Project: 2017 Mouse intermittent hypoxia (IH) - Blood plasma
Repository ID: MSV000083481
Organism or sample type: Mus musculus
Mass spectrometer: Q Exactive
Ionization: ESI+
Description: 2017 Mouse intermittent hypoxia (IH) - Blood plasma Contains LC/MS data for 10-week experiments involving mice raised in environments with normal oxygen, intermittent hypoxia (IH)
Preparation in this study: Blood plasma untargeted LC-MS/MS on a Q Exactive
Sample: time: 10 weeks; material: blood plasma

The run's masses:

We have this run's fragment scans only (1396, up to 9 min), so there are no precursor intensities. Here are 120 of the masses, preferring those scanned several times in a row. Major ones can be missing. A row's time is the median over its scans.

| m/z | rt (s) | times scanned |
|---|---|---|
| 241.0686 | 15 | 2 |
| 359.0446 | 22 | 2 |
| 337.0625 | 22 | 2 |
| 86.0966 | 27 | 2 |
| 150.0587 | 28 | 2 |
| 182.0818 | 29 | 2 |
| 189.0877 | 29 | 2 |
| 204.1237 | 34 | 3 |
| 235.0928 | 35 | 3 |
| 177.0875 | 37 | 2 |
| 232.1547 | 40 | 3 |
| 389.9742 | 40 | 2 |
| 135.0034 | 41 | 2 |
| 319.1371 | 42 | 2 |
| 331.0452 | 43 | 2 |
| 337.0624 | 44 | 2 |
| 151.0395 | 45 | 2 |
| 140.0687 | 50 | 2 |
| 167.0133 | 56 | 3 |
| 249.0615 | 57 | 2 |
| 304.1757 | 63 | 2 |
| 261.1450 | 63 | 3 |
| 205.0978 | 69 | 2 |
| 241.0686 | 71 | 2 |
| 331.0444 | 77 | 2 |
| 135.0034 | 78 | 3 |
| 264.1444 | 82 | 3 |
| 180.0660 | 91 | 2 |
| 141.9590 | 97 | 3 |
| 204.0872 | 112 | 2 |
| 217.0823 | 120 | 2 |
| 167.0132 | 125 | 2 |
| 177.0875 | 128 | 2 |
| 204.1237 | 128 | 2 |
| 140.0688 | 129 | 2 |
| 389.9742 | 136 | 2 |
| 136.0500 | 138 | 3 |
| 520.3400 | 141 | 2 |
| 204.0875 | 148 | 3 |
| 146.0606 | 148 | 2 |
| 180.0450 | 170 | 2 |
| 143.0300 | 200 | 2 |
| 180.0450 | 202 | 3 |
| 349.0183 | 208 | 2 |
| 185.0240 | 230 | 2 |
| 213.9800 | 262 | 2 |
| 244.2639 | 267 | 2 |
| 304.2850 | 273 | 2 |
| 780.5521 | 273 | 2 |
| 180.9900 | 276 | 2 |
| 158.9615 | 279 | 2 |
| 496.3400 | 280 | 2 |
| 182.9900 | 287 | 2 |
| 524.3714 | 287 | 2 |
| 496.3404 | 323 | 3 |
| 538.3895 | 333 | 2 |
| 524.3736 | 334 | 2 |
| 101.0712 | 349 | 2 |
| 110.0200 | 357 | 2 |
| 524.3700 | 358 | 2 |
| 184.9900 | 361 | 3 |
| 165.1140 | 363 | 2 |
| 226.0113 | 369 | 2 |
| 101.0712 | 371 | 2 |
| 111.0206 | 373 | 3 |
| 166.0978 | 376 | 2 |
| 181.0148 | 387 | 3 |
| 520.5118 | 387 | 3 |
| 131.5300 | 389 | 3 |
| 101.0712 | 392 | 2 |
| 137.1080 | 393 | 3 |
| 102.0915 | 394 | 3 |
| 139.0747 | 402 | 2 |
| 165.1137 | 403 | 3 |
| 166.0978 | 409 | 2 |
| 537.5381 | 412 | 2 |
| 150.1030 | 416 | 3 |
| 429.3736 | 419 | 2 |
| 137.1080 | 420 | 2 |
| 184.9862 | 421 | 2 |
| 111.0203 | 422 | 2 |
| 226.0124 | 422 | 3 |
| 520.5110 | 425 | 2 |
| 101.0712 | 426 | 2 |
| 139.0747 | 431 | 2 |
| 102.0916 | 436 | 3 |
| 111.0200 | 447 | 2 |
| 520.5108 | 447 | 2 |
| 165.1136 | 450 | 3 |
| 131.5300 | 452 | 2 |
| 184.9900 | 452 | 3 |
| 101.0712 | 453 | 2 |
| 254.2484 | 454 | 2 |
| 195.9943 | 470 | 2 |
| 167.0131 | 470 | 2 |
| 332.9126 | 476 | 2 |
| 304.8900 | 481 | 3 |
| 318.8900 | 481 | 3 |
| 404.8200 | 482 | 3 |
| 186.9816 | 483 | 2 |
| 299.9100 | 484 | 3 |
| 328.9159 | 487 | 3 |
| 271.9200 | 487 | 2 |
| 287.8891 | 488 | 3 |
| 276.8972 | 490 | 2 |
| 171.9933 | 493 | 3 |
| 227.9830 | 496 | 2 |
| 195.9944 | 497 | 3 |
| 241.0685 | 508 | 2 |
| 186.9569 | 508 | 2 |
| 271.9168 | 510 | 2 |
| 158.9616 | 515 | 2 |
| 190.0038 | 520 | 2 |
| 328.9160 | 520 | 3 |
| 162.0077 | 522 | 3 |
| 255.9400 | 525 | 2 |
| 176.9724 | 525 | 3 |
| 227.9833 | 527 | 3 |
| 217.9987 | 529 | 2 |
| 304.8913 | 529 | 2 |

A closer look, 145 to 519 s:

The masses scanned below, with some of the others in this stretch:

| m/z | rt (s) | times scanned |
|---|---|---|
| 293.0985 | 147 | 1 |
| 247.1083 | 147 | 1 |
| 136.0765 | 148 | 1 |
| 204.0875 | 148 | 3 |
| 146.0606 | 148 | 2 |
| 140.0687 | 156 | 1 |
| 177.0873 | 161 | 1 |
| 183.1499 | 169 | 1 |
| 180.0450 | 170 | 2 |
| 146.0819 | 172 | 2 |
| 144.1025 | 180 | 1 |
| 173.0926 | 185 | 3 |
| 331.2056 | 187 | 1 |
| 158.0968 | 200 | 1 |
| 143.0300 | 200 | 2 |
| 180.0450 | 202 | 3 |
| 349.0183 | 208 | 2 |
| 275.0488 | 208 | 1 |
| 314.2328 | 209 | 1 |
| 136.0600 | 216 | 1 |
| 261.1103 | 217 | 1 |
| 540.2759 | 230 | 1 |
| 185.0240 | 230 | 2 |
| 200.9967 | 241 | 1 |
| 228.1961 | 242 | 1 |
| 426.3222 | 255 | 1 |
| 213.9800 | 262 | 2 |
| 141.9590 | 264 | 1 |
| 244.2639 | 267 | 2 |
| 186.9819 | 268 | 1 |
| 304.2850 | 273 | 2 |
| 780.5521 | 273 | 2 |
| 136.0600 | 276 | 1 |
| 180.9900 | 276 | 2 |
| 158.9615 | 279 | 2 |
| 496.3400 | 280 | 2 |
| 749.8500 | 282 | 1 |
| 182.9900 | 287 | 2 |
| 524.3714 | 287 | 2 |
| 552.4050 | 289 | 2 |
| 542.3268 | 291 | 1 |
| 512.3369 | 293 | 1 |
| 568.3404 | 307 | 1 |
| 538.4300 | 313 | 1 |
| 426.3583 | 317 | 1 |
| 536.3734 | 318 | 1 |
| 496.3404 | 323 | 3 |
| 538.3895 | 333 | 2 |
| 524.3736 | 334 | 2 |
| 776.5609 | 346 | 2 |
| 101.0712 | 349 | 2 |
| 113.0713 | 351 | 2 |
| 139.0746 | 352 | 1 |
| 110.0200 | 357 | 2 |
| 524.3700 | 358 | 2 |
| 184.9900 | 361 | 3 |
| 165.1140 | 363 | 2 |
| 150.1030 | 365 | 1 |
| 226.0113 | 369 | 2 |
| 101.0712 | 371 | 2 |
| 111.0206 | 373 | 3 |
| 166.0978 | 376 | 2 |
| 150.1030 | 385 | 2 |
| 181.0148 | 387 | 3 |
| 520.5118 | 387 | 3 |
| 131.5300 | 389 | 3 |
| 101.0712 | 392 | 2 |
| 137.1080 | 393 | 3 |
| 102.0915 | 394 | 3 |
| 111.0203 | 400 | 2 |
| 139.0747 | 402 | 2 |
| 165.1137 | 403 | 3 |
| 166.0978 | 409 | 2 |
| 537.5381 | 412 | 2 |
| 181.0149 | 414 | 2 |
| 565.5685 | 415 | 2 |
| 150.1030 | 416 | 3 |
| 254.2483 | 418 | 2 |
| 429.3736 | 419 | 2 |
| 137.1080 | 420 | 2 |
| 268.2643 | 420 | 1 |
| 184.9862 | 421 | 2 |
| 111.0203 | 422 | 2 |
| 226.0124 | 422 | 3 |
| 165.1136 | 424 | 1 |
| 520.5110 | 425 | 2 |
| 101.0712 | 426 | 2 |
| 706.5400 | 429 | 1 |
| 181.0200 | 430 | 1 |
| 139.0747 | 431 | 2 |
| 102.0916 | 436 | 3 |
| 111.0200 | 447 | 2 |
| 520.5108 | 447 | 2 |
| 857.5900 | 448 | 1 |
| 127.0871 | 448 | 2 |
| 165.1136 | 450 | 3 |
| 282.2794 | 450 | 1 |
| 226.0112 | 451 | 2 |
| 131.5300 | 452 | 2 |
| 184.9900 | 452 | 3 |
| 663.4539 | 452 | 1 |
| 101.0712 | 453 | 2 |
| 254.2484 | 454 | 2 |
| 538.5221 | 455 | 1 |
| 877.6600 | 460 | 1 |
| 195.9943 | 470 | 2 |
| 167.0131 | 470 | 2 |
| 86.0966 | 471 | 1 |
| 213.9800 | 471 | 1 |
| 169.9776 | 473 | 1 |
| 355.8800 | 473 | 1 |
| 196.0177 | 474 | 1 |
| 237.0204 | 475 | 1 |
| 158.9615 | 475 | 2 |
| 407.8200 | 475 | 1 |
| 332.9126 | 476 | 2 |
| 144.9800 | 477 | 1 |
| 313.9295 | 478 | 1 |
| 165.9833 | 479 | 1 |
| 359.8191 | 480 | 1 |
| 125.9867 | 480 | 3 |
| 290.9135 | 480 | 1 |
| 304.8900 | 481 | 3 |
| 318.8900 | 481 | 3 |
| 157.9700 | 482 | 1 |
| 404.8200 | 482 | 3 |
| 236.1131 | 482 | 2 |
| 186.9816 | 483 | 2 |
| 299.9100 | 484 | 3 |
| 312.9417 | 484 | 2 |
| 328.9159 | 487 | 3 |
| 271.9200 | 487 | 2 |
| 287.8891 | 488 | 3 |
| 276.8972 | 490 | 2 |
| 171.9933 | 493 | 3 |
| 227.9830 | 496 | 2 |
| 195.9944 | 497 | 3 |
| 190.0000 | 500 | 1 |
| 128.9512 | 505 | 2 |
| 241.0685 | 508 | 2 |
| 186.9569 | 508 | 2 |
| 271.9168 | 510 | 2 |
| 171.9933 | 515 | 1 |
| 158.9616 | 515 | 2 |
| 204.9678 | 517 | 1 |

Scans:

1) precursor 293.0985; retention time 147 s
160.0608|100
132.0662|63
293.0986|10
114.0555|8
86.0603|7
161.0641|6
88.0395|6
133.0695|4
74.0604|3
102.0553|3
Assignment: EDTA, C10H16N2O8, [M+H]+, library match (level 2). SMILES O=C(O)CN(CCN(CC(=O)O)CC(=O)O)CC(=O)O. Compound class: Organic acids and derivatives > Carboxylic acids and derivatives.
Peak assignments: m/z 293.0986 precursor; m/z 160.0608 C6H10NO4+ (piece *CCN(CC(=O)O)CC(=O)O); m/z 132.0662 C5H10NO3+; m/z 114.0555 C5H8NO2+; m/z 102.0553 C4H8NO2+; m/z 88.0395 C3H6NO2+; m/z 86.0603 C4H8NO+; m/z 74.0604 C3H8NO+

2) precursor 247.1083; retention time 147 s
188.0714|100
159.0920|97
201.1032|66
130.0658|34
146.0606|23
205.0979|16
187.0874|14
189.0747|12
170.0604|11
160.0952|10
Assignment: Neutral formula C13H14N2O3 ([M+H]+); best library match N-Acetyltryptophan, SMILES CC(=O)NC(Cc1c[nH]c2ccccc12)C(=O)O. Class: Organic acids and derivatives > Carboxylic acids and derivatives.
Peak assignments: m/z 205.0979 C11H13N2O2+ (C2H2O lost); m/z 201.1032 C12H13N2O+ (CH2O2 lost); m/z 188.0714 C11H10NO2+ (piece *C(Cc1c[nH]c2ccccc12)C(=O)O); m/z 187.0874 C11H11N2O+ (C2H4O2 lost); m/z 170.0604 C11H8NO+ (C2H7NO2 lost); m/z 159.0920 C10H11N2+ tryptophan immonium; m/z 146.0606 C9H8NO+; m/z 130.0658 C9H8N+ indolylmethyl (quinolinium)

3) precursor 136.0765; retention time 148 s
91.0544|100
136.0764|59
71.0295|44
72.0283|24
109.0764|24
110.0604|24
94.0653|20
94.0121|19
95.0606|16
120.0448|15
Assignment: Ion formula C8H10NO+; adduct and structure open. (p = 0.94).
Peak assignments: m/z 136.0764 precursor; m/z 120.0448 C7H6NO+ (CH4 lost); m/z 110.0604 C6H8NO+ (C2H2 lost); m/z 94.0653 C6H8N+ (C2H2O lost); m/z 91.0544 C7H7+ (CH3NO lost)

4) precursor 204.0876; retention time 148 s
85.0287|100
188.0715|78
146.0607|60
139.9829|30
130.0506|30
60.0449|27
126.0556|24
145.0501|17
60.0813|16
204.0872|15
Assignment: Ion formula C8H14NO5+; adduct and structure open. (p = 0.97).
Chance of each structure for C8H15NO6 [M+H-H2O]+: N-Acetyl-glucopyranosylamine, CC(=O)NC1OC(CO)C(O)C(O)C1O (0.11); none of these (0.89)
Peak assignments: m/z 204.0872 precursor; m/z 145.0501 C6H9O4+ (C2H5NO lost); m/z 130.0506 C5H8NO3+ (C3H6O2 lost); m/z 126.0556 C6H8NO2+ (C2H6O3 lost); m/z 85.0287 C4H5O2+; m/z 60.0813 C3H10N+; m/z 60.0449 C2H6NO+

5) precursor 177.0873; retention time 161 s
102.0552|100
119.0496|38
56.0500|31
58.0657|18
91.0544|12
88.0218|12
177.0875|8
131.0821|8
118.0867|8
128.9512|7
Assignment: [M+H]+ of C6H12N2O4; best candidate, uncertain: Ethylenediaminediacetic acid, O=C(O)CNCCNCC(=O)O. (p = 0.60). Likely class: Carboxylic acids and derivatives.
Chance of each structure for C6H12N2O4 [M+H]+: Ethylenediaminediacetic acid, O=C(O)CNCCNCC(=O)O (0.60); 2-amino-3-(carboxymethylamino)butanoic acid, CC(NCC(=O)O)C(N)C(=O)O (0.10); 2-amino-4-(2-aminoacetyl)oxybutanoic acid, NCC(=O)OCCC(N)C(=O)O (0.06); none of these (0.24)
Peak assignments: m/z 177.0875 precursor; m/z 131.0821 C5H11N2O2+ (CH2O2 lost); m/z 118.0867 C5H12NO2+ (CHNO2 lost); m/z 102.0552 C4H8NO2+ (C2H5NO2 lost); m/z 58.0657 C3H8N+; m/z 56.0500 C3H6N+

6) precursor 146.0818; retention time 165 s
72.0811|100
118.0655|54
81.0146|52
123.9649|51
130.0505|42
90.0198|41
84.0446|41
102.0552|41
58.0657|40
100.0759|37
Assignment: C6H12NO3+; most likely C6H11NO3 as [M+H]+. No structure assigned. (p = 0.91). Likely class: Carboxylic acids and derivatives.
Chance of each structure for C6H11NO3 [M+H]+: N-Isobutyrylglycine, CC(C)C(=O)NCC(=O)O (0.06); N-butyrylglycine, CCCC(=O)NCC(=O)O (0.04); 2-acetamidobutanoic acid, CCC(NC(C)=O)C(=O)O (0.03); none of these (0.87)
Peak assignments: m/z 130.0505 C5H8NO3+ (CH4 lost); m/z 102.0552 C4H8NO2+ (C2H4O lost); m/z 100.0759 C5H10NO+ (CH2O2 lost); m/z 90.0198 C2H4NO3+ (C4H8 lost); m/z 84.0446 C4H6NO+ (C2H6O2 lost); m/z 72.0811 C4H10N+ (C2H2O3 lost); m/z 58.0657 C3H8N+ (C3H4O3 lost)

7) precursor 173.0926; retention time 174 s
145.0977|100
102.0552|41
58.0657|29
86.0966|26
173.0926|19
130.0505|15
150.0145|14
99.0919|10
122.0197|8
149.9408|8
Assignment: C7H13N2O3+; most likely C7H12N2O3 as [M+H]+. No structure assigned. (p = 0.84). Likely class: Carboxylic acids and derivatives.
Chance of each structure for C7H12N2O3 [M+H]+: 2-(4-methyl-2-oxopiperazin-1-yl)acetic acid, CN1CCN(CC(=O)O)C(=O)C1 (0.09); 1,4-dimethyl-5-oxopiperazine-2-carboxylic acid, CN1CC(C(=O)O)N(C)CC1=O (0.04); none of these (0.87)
Peak assignments: m/z 173.0926 precursor; m/z 145.0977 C6H13N2O2+ (CO lost); m/z 130.0505 C5H8NO3+ (C2H5N lost); m/z 102.0552 C4H8NO2+ (C3H5NO lost); m/z 99.0919 C5H11N2+ (C2H2O3 lost); m/z 86.0966 C5H12N+ (C2HNO3 lost); m/z 58.0657 C3H8N+

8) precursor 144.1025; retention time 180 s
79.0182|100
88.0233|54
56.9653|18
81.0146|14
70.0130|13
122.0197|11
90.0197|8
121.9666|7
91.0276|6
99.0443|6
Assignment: Best ion formula, uncertain: C7H14NO2+. Much of the strong signal is not assigned to this ion.

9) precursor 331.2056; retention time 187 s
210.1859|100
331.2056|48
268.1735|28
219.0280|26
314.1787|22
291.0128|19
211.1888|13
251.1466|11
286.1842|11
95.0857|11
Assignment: Best ion formula, uncertain: C16H31N2O3S+. A better scan would help confirm this. (p = 0.77).
Peak assignments: m/z 331.2056 precursor; m/z 314.1787 C16H28NO3S+ (NH3 lost); m/z 286.1842 C15H28NO2S+ (CH3NO lost); m/z 268.1735 C15H26NOS+ (CH5NO2 lost); m/z 251.1466 C15H23OS+; m/z 210.1859 C13H24NO+; m/z 95.0857 C7H11+

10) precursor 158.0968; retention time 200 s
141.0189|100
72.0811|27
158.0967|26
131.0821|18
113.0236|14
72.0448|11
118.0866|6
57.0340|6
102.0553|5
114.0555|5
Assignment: No confident match or formula.

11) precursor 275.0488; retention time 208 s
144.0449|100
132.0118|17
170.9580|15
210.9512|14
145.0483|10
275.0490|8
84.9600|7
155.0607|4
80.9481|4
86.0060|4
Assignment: Ranked ion formulas (unconfirmed): C13H11N2O3S+ 0.47.

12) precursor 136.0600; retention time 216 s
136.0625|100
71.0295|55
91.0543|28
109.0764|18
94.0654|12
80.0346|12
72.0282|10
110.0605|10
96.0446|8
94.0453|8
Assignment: Unknown.

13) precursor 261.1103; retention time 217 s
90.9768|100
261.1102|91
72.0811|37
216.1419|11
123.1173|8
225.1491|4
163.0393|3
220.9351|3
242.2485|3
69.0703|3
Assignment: Reads as inorganic or metal-containing ion. A better scan would help confirm this. (p = 0.78)

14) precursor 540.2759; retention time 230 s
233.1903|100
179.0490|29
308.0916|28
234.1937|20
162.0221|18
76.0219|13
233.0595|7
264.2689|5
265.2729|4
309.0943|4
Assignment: Best ion formula, uncertain: C26H42N3O7S+. (p = 0.78). Likely class: Carboxylic acids and derivatives.
Peak assignments: m/z 308.0916 C10H18N3O6S+; m/z 264.2689 C18H34N+; m/z 233.1903 C16H25O+; m/z 162.0221 C5H8NO3S+; m/z 76.0219 C2H6NS+

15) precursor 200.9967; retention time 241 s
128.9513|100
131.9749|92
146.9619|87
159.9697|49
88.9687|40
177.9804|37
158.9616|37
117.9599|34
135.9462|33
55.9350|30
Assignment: Reads as inorganic or metal-containing ion. (p = 0.80)

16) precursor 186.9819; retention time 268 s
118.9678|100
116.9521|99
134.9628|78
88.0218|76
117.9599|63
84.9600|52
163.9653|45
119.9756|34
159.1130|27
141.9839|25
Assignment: Reads as inorganic or metal-containing ion. A better scan would help confirm this. (p = 0.77)

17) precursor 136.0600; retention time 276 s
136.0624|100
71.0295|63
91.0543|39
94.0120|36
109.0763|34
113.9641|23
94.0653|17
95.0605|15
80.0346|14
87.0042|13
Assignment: Mass differences fit C3H6 to 94.0120.

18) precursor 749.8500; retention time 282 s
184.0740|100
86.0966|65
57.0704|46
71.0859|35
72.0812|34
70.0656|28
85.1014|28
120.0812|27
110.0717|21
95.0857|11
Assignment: Low-mass fragments fit 120.0812 C8H10N+, 95.0857 C7H11+, 86.0966 C5H12N+, 85.1014 C6H13+, 72.0812 C4H10N+, 71.0859 C5H11+, 70.0656 C4H8N+, 57.0704 C4H9+. Possible markers: 120.0812 (phenylalanine immonium), 70.0656 (proline immonium).

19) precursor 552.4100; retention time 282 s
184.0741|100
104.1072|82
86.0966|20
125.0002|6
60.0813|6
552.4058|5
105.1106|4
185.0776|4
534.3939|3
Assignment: Low-mass fragments fit 104.1072 C5H14NO+, 86.0966 C5H12N+, 60.0813 C3H10N+. Possible markers: 104.1072 (choline).

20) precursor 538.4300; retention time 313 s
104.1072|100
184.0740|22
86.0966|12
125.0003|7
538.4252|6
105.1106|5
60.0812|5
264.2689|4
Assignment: Low-mass fragments fit 104.1072 C5H14NO+, 86.0966 C5H12N+. Possible markers: 104.1072 (choline). Ranked ion formulas (unconfirmed): C28H60NO8+ 0.13.

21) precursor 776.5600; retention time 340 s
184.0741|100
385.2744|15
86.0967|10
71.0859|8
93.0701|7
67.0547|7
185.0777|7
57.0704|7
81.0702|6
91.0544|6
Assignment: Best ion formula, uncertain: C45H79NO7P+. (p = 0.85). Likely class: Glycerophospholipids.
Peak assignments: m/z 184.0741 C5H15NO4P+; m/z 93.0701 C7H9+; m/z 91.0544 C7H7+; m/z 86.0967 C5H12N+; m/z 81.0702 C6H9+; m/z 71.0859 C5H11+; m/z 67.0547 C5H7+; m/z 57.0704 C4H9+

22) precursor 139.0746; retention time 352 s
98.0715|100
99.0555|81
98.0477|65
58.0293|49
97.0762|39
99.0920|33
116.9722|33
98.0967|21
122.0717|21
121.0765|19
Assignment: Low-mass fragments fit 99.0555 C4H7N2O+, 97.0762 C5H9N2+.

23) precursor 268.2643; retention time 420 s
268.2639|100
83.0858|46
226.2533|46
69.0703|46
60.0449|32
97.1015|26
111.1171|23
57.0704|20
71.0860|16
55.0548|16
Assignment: Best ion formula, uncertain: C17H34NO+. (p = 0.88).
Peak assignments: m/z 268.2639 precursor; m/z 226.2533 C15H32N+ (C2H2O lost); m/z 111.1171 C8H15+; m/z 97.1015 C7H13+; m/z 83.0858 C6H11+; m/z 71.0860 C5H11+; m/z 69.0703 C5H9+; m/z 60.0449 C2H6NO+; m/z 57.0704 C4H9+; m/z 55.0548 C4H7+

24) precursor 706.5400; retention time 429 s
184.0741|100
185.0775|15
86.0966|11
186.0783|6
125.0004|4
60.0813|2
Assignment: [M+H]+ of PC 30:0, C38H76NO8P (rule-based lipid annotation).
Peak assignments: m/z 184.0741 C5H15NO4P+; m/z 125.0004 C2H6O4P+; m/z 86.0966 C5H12N+

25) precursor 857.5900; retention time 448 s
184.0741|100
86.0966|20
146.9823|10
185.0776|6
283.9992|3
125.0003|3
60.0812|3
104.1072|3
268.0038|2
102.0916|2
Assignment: Best ion formula, uncertain: C48H84NNaO8P+. The selected precursor is its M+1 isotope peak. (p = 0.56)

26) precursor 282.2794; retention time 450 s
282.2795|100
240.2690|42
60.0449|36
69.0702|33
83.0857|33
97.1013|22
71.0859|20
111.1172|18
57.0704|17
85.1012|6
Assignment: Ion formula C18H36NO+; adduct and structure open. May be an in-source fragment. (p = 1.00).
Peak assignments: m/z 282.2795 precursor; m/z 240.2690 C16H34N+ (C2H2O lost); m/z 111.1172 C8H15+; m/z 97.1013 C7H13+; m/z 85.1012 C6H13+; m/z 83.0857 C6H11+; m/z 71.0859 C5H11+; m/z 69.0702 C5H9+; m/z 60.0449 C2H6NO+; m/z 57.0704 C4H9+

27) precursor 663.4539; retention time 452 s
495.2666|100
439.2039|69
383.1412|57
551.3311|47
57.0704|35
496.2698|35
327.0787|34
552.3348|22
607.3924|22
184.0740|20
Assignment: Putatively Tris(2,4-di-tert-butylphenyl)phosphate (C42H63O4P, [M+H]+): CC(C)(C)c1cc(C(C)(C)C)ccc1OP(=O)(Oc1ccc(C(C)(C)C)cc1C(C)(C)C)Oc1ccc(C(C)(C)C)cc1C(C)(C)C. Belongs to Organic acids and derivatives > Organic phosphoric acids and derivatives.
Peak assignments: m/z 607.3924 C38H56O4P+ (C4H8 lost); m/z 551.3311 C34H48O4P+; m/z 495.2666 C30H40O4P+; m/z 439.2039 C26H32O4P+; m/z 383.1412 C22H24O4P+; m/z 327.0787 C18H16O4P+

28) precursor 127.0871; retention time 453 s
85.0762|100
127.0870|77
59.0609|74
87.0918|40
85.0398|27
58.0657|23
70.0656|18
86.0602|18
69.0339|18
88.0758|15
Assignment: Ion formula C6H11N2O+; adduct and structure open. (p = 0.99).
Peak assignments: m/z 127.0870 precursor; m/z 88.0758 C4H10NO+ (C2HN lost); m/z 86.0602 C4H8NO+ (C2H3N lost); m/z 85.0762 C4H9N2+ (C2H2O lost); m/z 85.0398 C3H5N2O+ (C3H6 lost); m/z 70.0656 C4H8N+ (C2H3NO lost); m/z 69.0339 C4H5O+ (C2H6N2 lost); m/z 59.0609 C2H7N2+ (C4H4O lost); m/z 58.0657 C3H8N+ (C3H3NO lost)

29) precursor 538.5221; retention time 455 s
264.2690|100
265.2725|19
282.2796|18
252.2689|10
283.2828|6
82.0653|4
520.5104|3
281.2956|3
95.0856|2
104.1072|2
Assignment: Fragments are those of a ceramide. Mass fits Cer 18:1;O2/16:0, C34H67NO3, as [M+H]+.
Peak assignments: m/z 282.2796 C18H36NO+; m/z 264.2690 C18H34N+; m/z 252.2689 C17H34N+

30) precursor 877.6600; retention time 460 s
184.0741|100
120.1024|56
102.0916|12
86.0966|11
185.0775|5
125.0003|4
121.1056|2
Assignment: Low-mass fragments fit 120.1024 C5H14NO2+, 86.0966 C5H12N+.

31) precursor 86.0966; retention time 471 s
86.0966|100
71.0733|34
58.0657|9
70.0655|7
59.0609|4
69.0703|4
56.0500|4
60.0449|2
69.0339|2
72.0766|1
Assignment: C5H12N+; most likely C5H11N as [M+H]+. No structure assigned. (p = 0.97).
Peak assignments: m/z 86.0966 precursor; m/z 70.0655 C4H8N+ (CH4 lost); m/z 69.0703 C5H9+ (NH3 lost); m/z 58.0657 C3H8N+ (C2H4 lost); m/z 56.0500 C3H6N+ (C2H6 lost)

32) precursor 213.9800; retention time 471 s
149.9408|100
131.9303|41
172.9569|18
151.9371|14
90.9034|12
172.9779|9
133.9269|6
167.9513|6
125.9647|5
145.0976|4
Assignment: Reads as inorganic or metal-containing ion. (p = 0.80)

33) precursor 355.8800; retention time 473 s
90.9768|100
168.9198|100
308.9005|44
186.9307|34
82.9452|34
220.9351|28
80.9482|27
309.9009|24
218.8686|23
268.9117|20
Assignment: Reads as inorganic or metal-containing ion. (p = 0.65)

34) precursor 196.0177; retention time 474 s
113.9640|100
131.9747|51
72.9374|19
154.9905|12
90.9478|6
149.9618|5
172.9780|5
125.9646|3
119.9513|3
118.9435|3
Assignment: Reads as inorganic or metal-containing ion. (p = 0.80)

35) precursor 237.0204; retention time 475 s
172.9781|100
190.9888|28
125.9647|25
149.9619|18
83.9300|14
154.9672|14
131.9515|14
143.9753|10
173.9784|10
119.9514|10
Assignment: Reads as inorganic or metal-containing ion. (p = 0.80)

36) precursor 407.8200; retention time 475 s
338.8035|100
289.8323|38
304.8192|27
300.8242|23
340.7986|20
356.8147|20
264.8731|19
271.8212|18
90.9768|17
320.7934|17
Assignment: Reads as inorganic or metal-containing ion. (p = 0.80)

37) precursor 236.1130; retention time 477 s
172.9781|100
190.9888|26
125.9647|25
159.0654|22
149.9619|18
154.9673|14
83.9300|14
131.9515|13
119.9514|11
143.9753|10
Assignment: Ion formula C9H18NO6+; adduct and structure open. Much of the strong signal is not assigned to this ion.

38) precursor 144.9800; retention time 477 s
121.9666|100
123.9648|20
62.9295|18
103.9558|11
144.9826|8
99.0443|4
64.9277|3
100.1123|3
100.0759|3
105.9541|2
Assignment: Reads as inorganic or metal-containing ion. (p = 0.80)

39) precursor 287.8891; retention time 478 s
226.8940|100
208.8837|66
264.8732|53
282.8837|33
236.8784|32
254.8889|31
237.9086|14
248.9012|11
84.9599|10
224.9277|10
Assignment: Reads as inorganic or metal-containing ion. (p = 0.80)

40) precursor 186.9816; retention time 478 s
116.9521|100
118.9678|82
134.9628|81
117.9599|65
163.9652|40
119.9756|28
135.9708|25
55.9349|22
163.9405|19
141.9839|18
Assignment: Reads as inorganic or metal-containing ion. (p = 0.80)

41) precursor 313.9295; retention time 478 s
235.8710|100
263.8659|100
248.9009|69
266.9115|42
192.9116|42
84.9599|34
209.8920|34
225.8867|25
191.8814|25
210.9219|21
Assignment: Reads as inorganic or metal-containing ion. (p = 0.80)

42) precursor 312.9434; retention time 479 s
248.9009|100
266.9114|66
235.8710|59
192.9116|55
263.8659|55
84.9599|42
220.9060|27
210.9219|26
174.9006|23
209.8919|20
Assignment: Reads as inorganic or metal-containing ion. (p = 0.80)

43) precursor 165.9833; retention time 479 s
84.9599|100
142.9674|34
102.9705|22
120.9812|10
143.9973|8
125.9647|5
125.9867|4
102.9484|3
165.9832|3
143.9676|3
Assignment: Reads as inorganic or metal-containing ion. (p = 0.80)

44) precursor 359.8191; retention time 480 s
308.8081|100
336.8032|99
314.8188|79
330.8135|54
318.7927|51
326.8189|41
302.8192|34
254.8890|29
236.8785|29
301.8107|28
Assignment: Reads as inorganic or metal-containing ion. (p = 0.80)

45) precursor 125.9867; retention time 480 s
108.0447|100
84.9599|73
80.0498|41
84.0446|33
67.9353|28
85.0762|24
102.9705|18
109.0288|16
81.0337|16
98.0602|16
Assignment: No annotation.

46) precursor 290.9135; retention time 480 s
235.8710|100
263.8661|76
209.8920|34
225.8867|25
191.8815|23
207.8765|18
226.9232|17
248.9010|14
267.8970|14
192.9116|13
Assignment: Reads as inorganic or metal-containing ion. (p = 0.80)

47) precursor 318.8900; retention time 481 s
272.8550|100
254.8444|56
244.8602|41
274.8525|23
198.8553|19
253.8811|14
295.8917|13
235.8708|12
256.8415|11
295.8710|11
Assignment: Reads as inorganic or metal-containing ion. (p = 0.80)

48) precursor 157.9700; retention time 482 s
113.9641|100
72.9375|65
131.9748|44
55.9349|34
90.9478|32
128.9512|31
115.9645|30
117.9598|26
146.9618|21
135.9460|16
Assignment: Reads as inorganic or metal-containing ion. (p = 0.80)

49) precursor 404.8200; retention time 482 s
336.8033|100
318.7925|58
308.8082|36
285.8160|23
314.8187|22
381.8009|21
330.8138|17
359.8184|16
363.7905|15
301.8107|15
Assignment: Reads as inorganic or metal-containing ion. (p = 0.80)

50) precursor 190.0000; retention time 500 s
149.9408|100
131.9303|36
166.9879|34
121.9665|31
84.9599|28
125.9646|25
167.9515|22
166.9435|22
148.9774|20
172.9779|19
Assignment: Reads as inorganic or metal-containing ion. (p = 0.80)

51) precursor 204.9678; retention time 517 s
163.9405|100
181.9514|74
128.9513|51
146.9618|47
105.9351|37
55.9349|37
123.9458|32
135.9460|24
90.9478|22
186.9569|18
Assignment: Reads as inorganic or metal-containing ion. (p = 0.80)

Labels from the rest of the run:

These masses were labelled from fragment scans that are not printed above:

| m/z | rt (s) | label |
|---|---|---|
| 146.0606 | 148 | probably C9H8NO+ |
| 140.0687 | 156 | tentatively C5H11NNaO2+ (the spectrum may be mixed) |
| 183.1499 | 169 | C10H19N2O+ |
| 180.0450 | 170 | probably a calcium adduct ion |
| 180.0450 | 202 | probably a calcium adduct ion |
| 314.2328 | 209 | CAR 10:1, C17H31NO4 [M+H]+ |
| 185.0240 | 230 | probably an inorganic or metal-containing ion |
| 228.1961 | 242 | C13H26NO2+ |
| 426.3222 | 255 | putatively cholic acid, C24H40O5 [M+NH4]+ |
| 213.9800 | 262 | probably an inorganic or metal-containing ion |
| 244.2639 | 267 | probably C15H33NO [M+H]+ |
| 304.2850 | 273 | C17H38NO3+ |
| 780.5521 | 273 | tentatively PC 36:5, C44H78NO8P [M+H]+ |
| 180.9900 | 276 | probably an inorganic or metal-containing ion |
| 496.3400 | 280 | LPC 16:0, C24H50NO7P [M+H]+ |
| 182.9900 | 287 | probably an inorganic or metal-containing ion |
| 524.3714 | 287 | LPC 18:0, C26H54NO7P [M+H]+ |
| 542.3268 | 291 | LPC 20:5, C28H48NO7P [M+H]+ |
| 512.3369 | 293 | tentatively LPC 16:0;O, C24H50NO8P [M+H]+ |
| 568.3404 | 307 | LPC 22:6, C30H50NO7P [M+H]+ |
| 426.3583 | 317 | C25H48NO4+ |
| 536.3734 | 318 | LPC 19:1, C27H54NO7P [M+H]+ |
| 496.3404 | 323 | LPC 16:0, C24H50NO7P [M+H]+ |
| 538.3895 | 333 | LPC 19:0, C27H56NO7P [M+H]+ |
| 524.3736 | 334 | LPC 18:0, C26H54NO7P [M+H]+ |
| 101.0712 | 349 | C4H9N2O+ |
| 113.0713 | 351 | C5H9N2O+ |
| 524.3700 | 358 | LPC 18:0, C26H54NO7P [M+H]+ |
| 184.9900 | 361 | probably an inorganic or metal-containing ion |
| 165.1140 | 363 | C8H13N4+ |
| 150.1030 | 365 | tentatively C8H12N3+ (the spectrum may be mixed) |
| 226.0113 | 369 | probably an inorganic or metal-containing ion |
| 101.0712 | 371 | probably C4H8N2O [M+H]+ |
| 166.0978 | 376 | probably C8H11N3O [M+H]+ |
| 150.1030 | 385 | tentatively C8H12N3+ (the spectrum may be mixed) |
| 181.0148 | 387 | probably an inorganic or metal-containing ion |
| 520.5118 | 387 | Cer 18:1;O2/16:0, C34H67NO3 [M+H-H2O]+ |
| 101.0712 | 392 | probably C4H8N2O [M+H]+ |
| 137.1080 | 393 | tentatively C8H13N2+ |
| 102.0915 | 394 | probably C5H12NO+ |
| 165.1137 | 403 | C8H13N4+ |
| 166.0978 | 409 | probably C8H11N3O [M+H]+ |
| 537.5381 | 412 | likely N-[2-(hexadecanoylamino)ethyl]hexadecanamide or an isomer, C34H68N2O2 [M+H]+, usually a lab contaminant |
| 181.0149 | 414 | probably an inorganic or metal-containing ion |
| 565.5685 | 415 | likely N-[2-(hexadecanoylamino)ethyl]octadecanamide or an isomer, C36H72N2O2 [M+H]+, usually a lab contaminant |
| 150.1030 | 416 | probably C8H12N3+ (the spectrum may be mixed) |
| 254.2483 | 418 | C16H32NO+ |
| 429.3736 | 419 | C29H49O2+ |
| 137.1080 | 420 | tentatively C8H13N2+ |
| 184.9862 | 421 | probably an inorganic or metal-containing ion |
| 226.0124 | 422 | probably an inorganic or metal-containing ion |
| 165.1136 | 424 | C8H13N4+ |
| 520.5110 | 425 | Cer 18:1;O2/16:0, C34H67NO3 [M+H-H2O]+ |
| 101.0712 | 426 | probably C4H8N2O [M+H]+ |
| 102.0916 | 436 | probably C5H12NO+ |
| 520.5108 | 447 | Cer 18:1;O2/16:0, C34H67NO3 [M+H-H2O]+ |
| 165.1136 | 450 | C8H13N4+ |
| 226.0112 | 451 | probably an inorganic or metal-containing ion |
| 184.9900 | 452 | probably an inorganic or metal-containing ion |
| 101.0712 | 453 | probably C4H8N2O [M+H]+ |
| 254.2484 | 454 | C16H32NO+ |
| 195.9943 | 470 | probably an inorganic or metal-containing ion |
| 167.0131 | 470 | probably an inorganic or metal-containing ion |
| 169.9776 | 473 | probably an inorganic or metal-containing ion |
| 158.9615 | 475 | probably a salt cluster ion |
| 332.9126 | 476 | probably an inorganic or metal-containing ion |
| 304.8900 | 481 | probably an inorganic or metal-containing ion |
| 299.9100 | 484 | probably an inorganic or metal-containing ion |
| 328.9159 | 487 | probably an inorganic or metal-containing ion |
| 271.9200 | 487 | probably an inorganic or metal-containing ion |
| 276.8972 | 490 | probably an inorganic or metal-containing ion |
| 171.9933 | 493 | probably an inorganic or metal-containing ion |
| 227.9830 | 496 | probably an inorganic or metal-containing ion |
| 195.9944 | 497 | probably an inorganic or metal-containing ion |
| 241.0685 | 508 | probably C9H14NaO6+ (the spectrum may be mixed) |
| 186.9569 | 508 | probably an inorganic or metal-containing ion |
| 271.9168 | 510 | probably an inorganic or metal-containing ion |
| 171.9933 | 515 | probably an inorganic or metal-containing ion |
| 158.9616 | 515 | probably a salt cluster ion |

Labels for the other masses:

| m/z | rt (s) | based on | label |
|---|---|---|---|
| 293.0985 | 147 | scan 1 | putatively EDTA, C10H16N2O8 [M+H]+, usually a lab contaminant |
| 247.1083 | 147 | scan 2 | putatively N-Acetyltryptophan, C13H14N2O3 [M+H]+ |
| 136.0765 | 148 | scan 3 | C8H10NO+ |
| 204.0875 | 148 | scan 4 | C8H14NO5+ |
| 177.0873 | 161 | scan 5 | tentatively Ethylenediaminediacetic acid, C6H12N2O4 [M+H]+ |
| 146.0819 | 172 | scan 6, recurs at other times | probably C6H11NO3 [M+H]+ (perhaps background, or a peak's tail) |
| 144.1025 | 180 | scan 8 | tentatively C7H14NO2+ (the spectrum may be mixed) |
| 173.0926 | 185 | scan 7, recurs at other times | probably C7H12N2O3 [M+H]+ (perhaps background, or a peak's tail) |
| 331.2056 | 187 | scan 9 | tentatively C16H31N2O3S+ |
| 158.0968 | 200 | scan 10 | unknown |
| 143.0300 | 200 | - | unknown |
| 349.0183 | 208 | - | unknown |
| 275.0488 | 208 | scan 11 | unknown |
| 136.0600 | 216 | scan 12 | unknown |
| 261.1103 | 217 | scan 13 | probably an inorganic or metal-containing ion |
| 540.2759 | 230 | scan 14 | tentatively C26H42N3O7S+ |
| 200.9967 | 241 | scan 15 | probably an inorganic or metal-containing ion |
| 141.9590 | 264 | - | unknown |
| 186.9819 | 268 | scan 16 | probably an inorganic or metal-containing ion |
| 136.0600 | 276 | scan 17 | unknown |
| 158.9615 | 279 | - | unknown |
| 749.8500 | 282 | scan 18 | unknown |
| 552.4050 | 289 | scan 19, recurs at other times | unknown (perhaps background, or a peak's tail) |
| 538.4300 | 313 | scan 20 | unknown |
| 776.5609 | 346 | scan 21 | tentatively C45H79NO7P+ |
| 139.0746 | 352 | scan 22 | unknown |
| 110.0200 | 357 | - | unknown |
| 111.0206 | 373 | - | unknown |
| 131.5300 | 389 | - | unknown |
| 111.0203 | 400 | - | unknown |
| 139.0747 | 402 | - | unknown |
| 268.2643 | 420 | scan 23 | tentatively C17H34NO+ |
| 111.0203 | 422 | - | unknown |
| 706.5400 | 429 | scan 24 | PC 30:0, C38H76NO8P [M+H]+ |
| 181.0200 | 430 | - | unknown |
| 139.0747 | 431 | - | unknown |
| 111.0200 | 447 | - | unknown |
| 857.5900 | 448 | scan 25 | perhaps an isotope peak of C48H84NNaO8P+ |
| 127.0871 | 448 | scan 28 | C6H11N2O+ |
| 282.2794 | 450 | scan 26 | C18H36NO+ |
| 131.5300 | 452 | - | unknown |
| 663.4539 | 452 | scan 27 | putatively Tris(2,4-di-tert-butylphenyl)phosphate, C42H63O4P [M+H]+, usually a lab contaminant |
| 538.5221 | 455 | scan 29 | Cer 18:1;O2/16:0, C34H67NO3 [M+H]+ |
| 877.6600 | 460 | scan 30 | unknown |
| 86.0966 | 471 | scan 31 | probably C5H11N [M+H]+ |
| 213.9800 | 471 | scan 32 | probably an inorganic or metal-containing ion |
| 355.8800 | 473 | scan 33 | probably an inorganic or metal-containing ion |
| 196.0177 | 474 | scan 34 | probably an inorganic or metal-containing ion |
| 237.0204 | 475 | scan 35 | probably an inorganic or metal-containing ion |
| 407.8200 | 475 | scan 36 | probably an inorganic or metal-containing ion |
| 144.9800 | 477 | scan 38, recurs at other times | probably an inorganic or metal-containing ion (perhaps background, or a peak's tail) |
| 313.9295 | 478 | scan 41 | probably an inorganic or metal-containing ion |
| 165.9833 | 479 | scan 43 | probably an inorganic or metal-containing ion |
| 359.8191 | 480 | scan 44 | probably an inorganic or metal-containing ion |
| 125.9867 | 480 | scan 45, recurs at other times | unknown (perhaps background, or a peak's tail) |
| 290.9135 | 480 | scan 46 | probably an inorganic or metal-containing ion |
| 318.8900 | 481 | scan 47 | probably an inorganic or metal-containing ion |
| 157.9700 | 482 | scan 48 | probably an inorganic or metal-containing ion |
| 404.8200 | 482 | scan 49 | probably an inorganic or metal-containing ion |
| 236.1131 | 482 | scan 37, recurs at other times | probably C9H18NO6+ (the spectrum may be mixed) (perhaps background, or a peak's tail) |
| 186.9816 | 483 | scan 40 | probably an inorganic or metal-containing ion |
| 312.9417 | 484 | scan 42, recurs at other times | probably an inorganic or metal-containing ion (perhaps background, or a peak's tail) |
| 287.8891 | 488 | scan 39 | probably an inorganic or metal-containing ion |
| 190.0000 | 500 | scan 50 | probably an inorganic or metal-containing ion |
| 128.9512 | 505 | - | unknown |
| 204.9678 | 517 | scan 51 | probably an inorganic or metal-containing ion |